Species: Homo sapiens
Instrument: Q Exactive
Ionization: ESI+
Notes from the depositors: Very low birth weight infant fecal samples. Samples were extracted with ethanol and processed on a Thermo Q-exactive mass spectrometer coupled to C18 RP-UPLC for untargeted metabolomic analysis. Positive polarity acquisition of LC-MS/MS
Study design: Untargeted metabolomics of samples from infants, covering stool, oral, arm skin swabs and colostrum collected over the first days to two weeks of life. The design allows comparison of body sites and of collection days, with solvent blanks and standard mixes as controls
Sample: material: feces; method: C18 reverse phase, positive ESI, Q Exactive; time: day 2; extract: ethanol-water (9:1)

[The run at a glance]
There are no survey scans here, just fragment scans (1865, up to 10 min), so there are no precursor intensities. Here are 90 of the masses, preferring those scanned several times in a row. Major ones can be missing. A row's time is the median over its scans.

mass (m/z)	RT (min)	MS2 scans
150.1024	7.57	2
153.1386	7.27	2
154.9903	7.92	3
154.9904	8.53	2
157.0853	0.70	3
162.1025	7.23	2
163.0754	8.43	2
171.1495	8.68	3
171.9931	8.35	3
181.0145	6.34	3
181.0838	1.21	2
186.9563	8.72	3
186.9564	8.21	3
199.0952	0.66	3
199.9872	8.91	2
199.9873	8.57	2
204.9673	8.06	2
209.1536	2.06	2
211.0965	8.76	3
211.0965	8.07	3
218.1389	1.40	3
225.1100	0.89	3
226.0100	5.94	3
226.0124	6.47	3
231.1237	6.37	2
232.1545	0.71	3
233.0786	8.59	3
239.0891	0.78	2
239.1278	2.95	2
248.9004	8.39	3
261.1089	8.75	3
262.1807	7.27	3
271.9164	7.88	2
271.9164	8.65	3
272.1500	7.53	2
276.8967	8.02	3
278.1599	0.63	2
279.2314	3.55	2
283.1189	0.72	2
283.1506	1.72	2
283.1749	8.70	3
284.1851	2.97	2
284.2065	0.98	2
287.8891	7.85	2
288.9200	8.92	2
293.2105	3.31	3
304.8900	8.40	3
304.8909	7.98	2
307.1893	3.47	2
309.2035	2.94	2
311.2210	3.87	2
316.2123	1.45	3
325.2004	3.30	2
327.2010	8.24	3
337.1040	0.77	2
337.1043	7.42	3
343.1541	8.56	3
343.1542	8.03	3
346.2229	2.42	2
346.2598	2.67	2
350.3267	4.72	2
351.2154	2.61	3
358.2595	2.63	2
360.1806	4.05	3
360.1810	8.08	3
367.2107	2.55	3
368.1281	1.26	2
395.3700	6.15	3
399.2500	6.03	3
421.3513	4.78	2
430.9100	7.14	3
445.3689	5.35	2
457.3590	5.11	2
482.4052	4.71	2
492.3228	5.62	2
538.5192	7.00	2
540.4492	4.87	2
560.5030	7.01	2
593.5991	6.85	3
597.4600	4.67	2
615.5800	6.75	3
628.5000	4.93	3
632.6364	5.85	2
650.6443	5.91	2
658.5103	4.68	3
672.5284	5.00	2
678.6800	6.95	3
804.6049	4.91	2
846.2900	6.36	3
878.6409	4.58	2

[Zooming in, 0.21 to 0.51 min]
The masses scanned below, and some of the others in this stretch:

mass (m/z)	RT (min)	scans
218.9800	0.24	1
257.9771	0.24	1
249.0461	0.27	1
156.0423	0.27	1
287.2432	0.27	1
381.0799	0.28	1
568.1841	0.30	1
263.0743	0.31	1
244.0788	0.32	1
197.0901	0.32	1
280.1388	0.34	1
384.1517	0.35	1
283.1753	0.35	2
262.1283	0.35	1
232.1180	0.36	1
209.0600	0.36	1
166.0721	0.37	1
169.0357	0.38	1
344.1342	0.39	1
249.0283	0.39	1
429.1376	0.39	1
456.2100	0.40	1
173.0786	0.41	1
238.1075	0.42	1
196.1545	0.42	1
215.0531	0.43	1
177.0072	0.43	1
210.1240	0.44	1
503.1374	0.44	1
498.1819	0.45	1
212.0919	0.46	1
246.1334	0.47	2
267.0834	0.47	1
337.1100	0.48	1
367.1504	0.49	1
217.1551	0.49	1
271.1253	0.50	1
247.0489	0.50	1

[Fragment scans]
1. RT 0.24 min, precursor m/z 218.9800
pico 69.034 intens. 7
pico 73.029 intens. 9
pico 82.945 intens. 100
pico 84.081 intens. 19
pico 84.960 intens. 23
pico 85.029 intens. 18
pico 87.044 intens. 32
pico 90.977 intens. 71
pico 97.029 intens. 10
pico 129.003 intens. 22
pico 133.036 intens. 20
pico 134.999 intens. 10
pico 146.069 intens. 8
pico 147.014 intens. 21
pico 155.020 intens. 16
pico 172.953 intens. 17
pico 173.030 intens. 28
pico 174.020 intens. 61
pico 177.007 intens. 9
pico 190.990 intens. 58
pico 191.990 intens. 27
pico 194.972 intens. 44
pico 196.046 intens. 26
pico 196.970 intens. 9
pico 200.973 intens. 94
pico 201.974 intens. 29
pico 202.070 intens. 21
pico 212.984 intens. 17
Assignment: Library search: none. No confident formula.

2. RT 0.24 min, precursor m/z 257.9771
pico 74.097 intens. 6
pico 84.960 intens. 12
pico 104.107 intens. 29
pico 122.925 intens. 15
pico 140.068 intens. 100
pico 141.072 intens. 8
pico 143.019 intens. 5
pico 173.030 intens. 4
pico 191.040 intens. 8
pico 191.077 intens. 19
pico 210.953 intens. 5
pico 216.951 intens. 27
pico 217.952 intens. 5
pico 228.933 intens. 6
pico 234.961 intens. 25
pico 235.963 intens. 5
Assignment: Likely inorganic or metal-containing ion. This scan alone may not settle the call. Confidence 0.78.

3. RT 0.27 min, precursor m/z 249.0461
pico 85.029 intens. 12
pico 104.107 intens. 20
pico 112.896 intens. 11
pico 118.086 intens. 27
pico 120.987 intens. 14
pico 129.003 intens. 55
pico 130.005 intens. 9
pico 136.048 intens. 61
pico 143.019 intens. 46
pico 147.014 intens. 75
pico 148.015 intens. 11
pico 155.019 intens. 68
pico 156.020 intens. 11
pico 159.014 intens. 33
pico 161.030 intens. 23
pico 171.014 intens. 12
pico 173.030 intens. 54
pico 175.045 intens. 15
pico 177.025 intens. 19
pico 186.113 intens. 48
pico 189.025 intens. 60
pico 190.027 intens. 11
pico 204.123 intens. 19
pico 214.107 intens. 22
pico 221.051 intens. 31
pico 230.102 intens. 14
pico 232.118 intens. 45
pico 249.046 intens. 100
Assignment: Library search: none. Tentative formulas, best first: C6H9N4O7+, score 0.19. Losses from the precursor: CO to 221.051, C2H4O2 to 189.025, C2H2O3 to 175.045.

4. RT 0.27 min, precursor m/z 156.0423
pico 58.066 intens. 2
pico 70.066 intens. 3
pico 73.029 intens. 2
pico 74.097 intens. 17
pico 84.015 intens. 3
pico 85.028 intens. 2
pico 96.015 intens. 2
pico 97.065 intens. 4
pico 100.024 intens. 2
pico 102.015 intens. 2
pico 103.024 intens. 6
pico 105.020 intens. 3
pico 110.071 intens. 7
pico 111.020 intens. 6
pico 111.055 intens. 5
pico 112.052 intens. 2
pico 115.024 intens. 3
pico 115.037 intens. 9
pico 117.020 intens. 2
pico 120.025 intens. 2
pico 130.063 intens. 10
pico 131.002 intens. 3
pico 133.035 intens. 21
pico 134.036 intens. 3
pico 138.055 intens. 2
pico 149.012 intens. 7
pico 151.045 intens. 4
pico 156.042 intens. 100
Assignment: Best ion formula, uncertain: C3H11NO4P+. The call may need more than this one scan.

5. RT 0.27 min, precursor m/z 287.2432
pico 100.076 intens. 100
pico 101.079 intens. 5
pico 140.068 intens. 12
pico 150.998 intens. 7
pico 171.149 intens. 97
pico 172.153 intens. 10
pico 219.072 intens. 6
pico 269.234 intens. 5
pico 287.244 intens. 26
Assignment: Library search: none. Tentative formulas, best first: C14H31N4O2+, score 0.32. Fragments with one fitting formula: 171.149 C9H19N2O+, 100.076 C5H10NO+.

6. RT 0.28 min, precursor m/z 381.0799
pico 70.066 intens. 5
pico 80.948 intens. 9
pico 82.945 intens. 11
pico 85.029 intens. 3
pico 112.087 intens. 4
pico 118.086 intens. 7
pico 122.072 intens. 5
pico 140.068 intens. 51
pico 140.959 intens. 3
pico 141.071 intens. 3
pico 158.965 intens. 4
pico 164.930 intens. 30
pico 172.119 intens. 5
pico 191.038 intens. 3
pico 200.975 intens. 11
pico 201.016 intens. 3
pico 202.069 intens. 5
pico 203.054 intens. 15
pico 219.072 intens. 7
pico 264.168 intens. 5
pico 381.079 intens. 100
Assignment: Best ion formula, uncertain: C12H22KO11+. This scan alone may not settle the call.

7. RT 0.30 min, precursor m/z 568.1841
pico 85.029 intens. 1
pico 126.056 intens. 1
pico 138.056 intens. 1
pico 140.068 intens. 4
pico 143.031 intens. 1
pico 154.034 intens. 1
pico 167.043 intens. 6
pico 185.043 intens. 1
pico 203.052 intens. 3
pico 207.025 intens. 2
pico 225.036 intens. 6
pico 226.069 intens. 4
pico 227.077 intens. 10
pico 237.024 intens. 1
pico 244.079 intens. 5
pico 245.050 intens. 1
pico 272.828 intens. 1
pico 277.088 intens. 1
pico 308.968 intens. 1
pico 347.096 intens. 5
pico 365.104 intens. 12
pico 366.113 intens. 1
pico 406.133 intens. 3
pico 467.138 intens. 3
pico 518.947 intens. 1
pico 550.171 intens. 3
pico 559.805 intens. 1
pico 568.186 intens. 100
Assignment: [M+Na]+ of C20H35NO16; a weak lead is alpha-Man-(1->3)-Man-(1->4)-GlcNAc, CC(=O)NC1C(O)OC(CO)C(OC2OC(CO)C(O)C(OC3OC(CO)C(O)C(O)C3O)C2O)C1O or something close to it. Confidence 0.51.
Chance of each structure for C20H35NO16 [M+Na]+:
- alpha-Man-(1->3)-Man-(1->4)-GlcNAc, CC(=O)NC1C(O)OC(CO)C(OC2OC(CO)C(O)C(OC3OC(CO)C(O)C(O)C3O)C2O)C1O (8%)
- CC(=O)NC1C(O)OC(CO)C(OC2OC(C(O)CO)C(O)C2OC2OC(CO)C(O)C(O)C2O)C1O (6%)
- alpha-Gal-(1->3)-Gal-(1->3)-GlcNAc, CC(=O)NC1C(O)OC(CO)C(O)C1OC1OC(CO)C(O)C(OC2OC(CO)C(O)C(O)C2O)C1O (3%)
- alpha-Gal-(1->4)-Gal-(1->4)-GlcNAc, CC(=O)NC1C(O)OC(CO)C(OC2OC(CO)C(OC3OC(CO)C(O)C(O)C3O)C(O)C2O)C1O (3%)
- other (80%)

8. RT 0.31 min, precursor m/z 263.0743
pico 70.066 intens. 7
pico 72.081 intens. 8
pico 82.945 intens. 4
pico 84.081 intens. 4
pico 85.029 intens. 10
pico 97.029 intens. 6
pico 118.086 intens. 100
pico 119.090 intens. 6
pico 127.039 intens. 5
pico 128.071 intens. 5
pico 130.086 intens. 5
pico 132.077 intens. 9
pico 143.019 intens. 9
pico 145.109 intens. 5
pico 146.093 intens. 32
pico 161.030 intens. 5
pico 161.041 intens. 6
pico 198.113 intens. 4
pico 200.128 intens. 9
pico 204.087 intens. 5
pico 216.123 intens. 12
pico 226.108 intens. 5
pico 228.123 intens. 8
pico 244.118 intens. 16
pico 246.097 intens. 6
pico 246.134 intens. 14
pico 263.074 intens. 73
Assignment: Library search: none. No confident formula. Fragments with one fitting formula: 97.029 C5H5O2+, 85.029 C4H5O2+, 72.081 C4H10N+, 70.066 C4H8N+.

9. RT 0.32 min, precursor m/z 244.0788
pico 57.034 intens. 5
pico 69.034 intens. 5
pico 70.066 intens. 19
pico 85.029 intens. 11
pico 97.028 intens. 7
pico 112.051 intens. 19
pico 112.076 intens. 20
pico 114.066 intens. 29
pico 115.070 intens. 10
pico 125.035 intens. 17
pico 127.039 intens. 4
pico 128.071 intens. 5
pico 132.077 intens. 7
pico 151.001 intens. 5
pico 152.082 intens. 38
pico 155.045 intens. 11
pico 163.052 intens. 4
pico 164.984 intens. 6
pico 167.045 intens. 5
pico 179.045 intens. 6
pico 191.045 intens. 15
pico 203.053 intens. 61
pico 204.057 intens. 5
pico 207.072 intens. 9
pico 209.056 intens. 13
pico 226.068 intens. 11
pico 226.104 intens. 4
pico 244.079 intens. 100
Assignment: The ion is C8H15NNaO6+. This scan alone may not settle the call.

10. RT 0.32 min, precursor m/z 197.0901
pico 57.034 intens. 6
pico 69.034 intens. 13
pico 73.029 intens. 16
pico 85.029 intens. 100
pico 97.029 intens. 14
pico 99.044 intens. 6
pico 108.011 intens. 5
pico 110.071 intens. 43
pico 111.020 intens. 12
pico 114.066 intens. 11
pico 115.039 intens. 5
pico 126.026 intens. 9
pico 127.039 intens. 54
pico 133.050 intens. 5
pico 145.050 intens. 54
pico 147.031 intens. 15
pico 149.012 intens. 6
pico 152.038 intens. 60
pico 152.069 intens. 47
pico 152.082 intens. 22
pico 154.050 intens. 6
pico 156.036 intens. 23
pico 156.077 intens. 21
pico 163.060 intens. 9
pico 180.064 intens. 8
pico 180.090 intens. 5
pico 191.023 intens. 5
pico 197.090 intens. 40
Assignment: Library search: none. No confident formula. Losses from the precursor: CH3NO to 152.069. Fragments with one fitting formula: 99.044 C5H7O2+, 85.029 C4H5O2+, 73.029 C3H5O2+, 69.034 C4H5O+, 57.034 C3H5O+.

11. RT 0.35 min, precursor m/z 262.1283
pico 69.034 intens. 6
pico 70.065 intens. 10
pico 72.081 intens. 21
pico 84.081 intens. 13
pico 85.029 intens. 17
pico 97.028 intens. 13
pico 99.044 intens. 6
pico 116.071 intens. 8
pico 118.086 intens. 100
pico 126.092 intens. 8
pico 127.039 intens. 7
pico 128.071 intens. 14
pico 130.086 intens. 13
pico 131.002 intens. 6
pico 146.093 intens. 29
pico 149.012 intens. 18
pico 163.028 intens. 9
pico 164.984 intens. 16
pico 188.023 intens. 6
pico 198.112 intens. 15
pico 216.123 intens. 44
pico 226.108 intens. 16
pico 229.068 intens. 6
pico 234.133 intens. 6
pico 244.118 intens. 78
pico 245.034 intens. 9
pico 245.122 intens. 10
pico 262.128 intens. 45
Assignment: The ion is C11H20NO6+. Confidence 1.00.

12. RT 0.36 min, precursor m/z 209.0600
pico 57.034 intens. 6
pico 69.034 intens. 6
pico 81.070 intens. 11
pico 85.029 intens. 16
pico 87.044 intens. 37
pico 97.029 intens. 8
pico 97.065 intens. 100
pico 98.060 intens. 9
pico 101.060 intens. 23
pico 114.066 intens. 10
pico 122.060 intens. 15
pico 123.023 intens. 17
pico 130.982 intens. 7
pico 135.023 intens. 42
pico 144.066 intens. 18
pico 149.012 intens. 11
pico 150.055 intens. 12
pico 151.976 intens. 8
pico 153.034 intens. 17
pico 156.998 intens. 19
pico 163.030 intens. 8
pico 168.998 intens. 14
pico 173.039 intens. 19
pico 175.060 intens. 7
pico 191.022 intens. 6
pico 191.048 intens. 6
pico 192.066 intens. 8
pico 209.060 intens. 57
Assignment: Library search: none. Tentative formulas, best first: C14H9O2+, score 0.91. Losses from the precursor: 2 H2O to 173.039. Fragments with one fitting formula: 101.060 C5H9O2+, 87.044 C4H7O2+, 85.029 C4H5O2+.

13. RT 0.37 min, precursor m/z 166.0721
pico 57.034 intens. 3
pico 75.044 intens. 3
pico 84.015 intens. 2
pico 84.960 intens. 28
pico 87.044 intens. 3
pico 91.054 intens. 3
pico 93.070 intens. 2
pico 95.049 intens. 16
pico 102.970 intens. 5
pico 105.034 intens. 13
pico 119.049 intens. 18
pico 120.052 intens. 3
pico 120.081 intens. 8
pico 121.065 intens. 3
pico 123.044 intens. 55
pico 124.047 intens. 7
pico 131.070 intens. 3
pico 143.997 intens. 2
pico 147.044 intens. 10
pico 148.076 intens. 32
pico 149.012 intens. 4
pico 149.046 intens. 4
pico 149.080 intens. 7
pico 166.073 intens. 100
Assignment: Best ion formula, uncertain: C6H8N5O+. This ion alone may not settle the call.

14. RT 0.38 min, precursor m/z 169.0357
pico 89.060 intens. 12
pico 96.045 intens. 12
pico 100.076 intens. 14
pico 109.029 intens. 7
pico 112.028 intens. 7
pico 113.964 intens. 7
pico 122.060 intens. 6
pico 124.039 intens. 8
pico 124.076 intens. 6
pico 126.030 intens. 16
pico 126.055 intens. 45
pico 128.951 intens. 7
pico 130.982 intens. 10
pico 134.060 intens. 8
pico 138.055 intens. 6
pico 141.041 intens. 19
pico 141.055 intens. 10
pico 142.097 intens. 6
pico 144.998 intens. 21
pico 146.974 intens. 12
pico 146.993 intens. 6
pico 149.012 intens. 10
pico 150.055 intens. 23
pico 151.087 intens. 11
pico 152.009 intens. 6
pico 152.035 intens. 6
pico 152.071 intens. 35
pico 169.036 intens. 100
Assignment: The ion is C5H5N4O3+. This scan alone may not settle the call.

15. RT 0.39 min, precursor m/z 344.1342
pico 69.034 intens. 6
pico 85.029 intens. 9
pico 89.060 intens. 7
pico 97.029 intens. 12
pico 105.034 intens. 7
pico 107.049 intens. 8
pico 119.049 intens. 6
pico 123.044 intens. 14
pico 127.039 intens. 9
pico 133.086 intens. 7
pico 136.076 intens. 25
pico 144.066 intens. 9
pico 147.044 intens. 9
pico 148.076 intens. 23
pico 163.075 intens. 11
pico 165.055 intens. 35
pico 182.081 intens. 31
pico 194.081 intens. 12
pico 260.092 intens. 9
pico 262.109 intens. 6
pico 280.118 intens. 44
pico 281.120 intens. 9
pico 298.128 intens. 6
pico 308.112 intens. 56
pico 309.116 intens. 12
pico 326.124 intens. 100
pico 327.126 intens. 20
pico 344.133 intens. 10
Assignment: Likely formula C15H21NO8 ([M+H]+, ion C15H22NO8+). Confidence 0.96. Likely class: Carboxylic acids and derivatives.
Chance of each structure for C15H21NO8 [M+H]+:
- N-(1-deoxy-fructopyranos-1-yl)-tyrosine betaine, O=C(O)C(Cc1ccc(O)cc1)NCC1(O)OCC(O)C(O)C1O (18%)
- N-Fructosyl tyrosine, O=C(O)C(Cc1ccc(O)cc1)NCC1(O)OC(CO)C(O)C1O (17%)
- O=C(O)C(Cc1ccc(O)cc1)NCC(=O)C(O)C(O)C(O)CO (3%)
- other (62%)

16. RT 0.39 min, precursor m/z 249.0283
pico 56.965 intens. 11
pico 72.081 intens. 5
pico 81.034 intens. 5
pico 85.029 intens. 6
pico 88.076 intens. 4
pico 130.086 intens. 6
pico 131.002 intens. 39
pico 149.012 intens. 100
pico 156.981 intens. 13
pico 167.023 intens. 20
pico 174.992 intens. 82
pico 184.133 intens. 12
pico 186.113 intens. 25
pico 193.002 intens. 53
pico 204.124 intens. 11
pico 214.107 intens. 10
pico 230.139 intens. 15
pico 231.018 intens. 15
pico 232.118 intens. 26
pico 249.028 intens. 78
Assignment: Likely metal adduct ion. Confidence 0.68.

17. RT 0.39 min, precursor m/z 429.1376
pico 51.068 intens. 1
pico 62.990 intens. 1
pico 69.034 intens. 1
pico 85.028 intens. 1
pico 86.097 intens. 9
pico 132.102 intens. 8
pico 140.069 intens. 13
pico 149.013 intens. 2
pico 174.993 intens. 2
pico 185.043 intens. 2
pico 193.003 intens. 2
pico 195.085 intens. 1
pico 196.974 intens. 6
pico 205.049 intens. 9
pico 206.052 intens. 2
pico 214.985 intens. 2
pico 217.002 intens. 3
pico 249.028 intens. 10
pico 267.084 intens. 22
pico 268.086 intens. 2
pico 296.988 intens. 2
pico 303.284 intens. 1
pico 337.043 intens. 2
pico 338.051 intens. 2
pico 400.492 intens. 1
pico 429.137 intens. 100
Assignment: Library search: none. No confident formula. Losses from the precursor: C6H10O5 to 267.084. Fragments with one fitting formula: 132.102 C6H14NO2+, 86.097 C5H12N+, 85.028 C4H5O2+, 69.034 C4H5O+. Often a marker: 86.097 (leucine or isoleucine immonium); isomers are possible.

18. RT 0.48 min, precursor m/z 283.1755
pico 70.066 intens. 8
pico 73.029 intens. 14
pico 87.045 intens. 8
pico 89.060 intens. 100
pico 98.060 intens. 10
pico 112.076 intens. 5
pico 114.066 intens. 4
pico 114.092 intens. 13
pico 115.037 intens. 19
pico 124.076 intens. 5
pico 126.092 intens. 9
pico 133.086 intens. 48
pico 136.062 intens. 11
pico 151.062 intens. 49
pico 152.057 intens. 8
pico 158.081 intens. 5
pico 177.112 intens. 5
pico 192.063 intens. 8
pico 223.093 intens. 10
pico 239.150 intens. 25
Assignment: Likely Hexaethylene glycol, OCCOCCOCCOCCOCCOCCO (C12H26O7, [M+H]+). Confidence 0.74. Likely class: Organooxygen compounds. This scan alone may not settle the call.
Chance of each structure for C12H26O7 [M+H]+:
- Hexaethylene glycol, OCCOCCOCCOCCOCCOCCO (74%)
- other (26%)

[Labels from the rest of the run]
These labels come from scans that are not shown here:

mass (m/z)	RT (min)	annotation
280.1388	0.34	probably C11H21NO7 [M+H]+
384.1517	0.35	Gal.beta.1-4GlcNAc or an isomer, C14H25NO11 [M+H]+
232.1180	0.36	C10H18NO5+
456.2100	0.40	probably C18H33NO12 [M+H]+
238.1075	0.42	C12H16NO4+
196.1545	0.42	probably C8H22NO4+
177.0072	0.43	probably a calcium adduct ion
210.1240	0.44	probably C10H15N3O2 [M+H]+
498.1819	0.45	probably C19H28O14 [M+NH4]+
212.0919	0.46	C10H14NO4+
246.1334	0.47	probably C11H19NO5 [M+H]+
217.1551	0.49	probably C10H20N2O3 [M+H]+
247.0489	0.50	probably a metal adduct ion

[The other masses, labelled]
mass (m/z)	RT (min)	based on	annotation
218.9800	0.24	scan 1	unlabelled
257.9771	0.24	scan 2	probably an inorganic or metal-containing ion
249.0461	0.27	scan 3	unlabelled
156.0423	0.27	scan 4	tentatively C3H11NO4P+
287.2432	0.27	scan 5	unlabelled
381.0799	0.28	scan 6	tentatively C12H22KO11+
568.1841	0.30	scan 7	tentatively alpha-Man-(1->3)-Man-(1->4)-GlcNAc or an isomer, C20H35NO16 [M+Na]+
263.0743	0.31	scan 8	unlabelled
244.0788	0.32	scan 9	probably C8H15NNaO6+
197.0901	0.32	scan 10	unlabelled
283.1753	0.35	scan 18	likely Hexaethylene glycol, C12H26O7 [M+H]+, usually a lab contaminant
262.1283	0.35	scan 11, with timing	probably [M+H-H2O]+ of the molecule that gives 280.1388 (C11H21NO7)
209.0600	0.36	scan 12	unlabelled
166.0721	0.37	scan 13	tentatively C6H8N5O+
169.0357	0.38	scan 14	probably C5H5N4O3+
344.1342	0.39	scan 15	probably C15H21NO8 [M+H]+
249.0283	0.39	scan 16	probably a metal adduct ion
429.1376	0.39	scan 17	unlabelled
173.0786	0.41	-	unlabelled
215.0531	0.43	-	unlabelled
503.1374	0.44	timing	probably [M+Na]+ of the molecule that gives 498.1819 (C19H28O14)
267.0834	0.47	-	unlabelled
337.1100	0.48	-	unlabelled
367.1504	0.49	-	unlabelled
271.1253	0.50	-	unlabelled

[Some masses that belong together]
- At 0.34 min, 2 masses probably come from one molecule, C11H21NO7: 280.1388 [M+H]+ and 262.1283 [M+H-H2O]+.
- At 0.45 min, 2 masses probably come from one molecule, C19H28O14: 498.1819 [M+NH4]+ and 503.1374 [M+Na]+.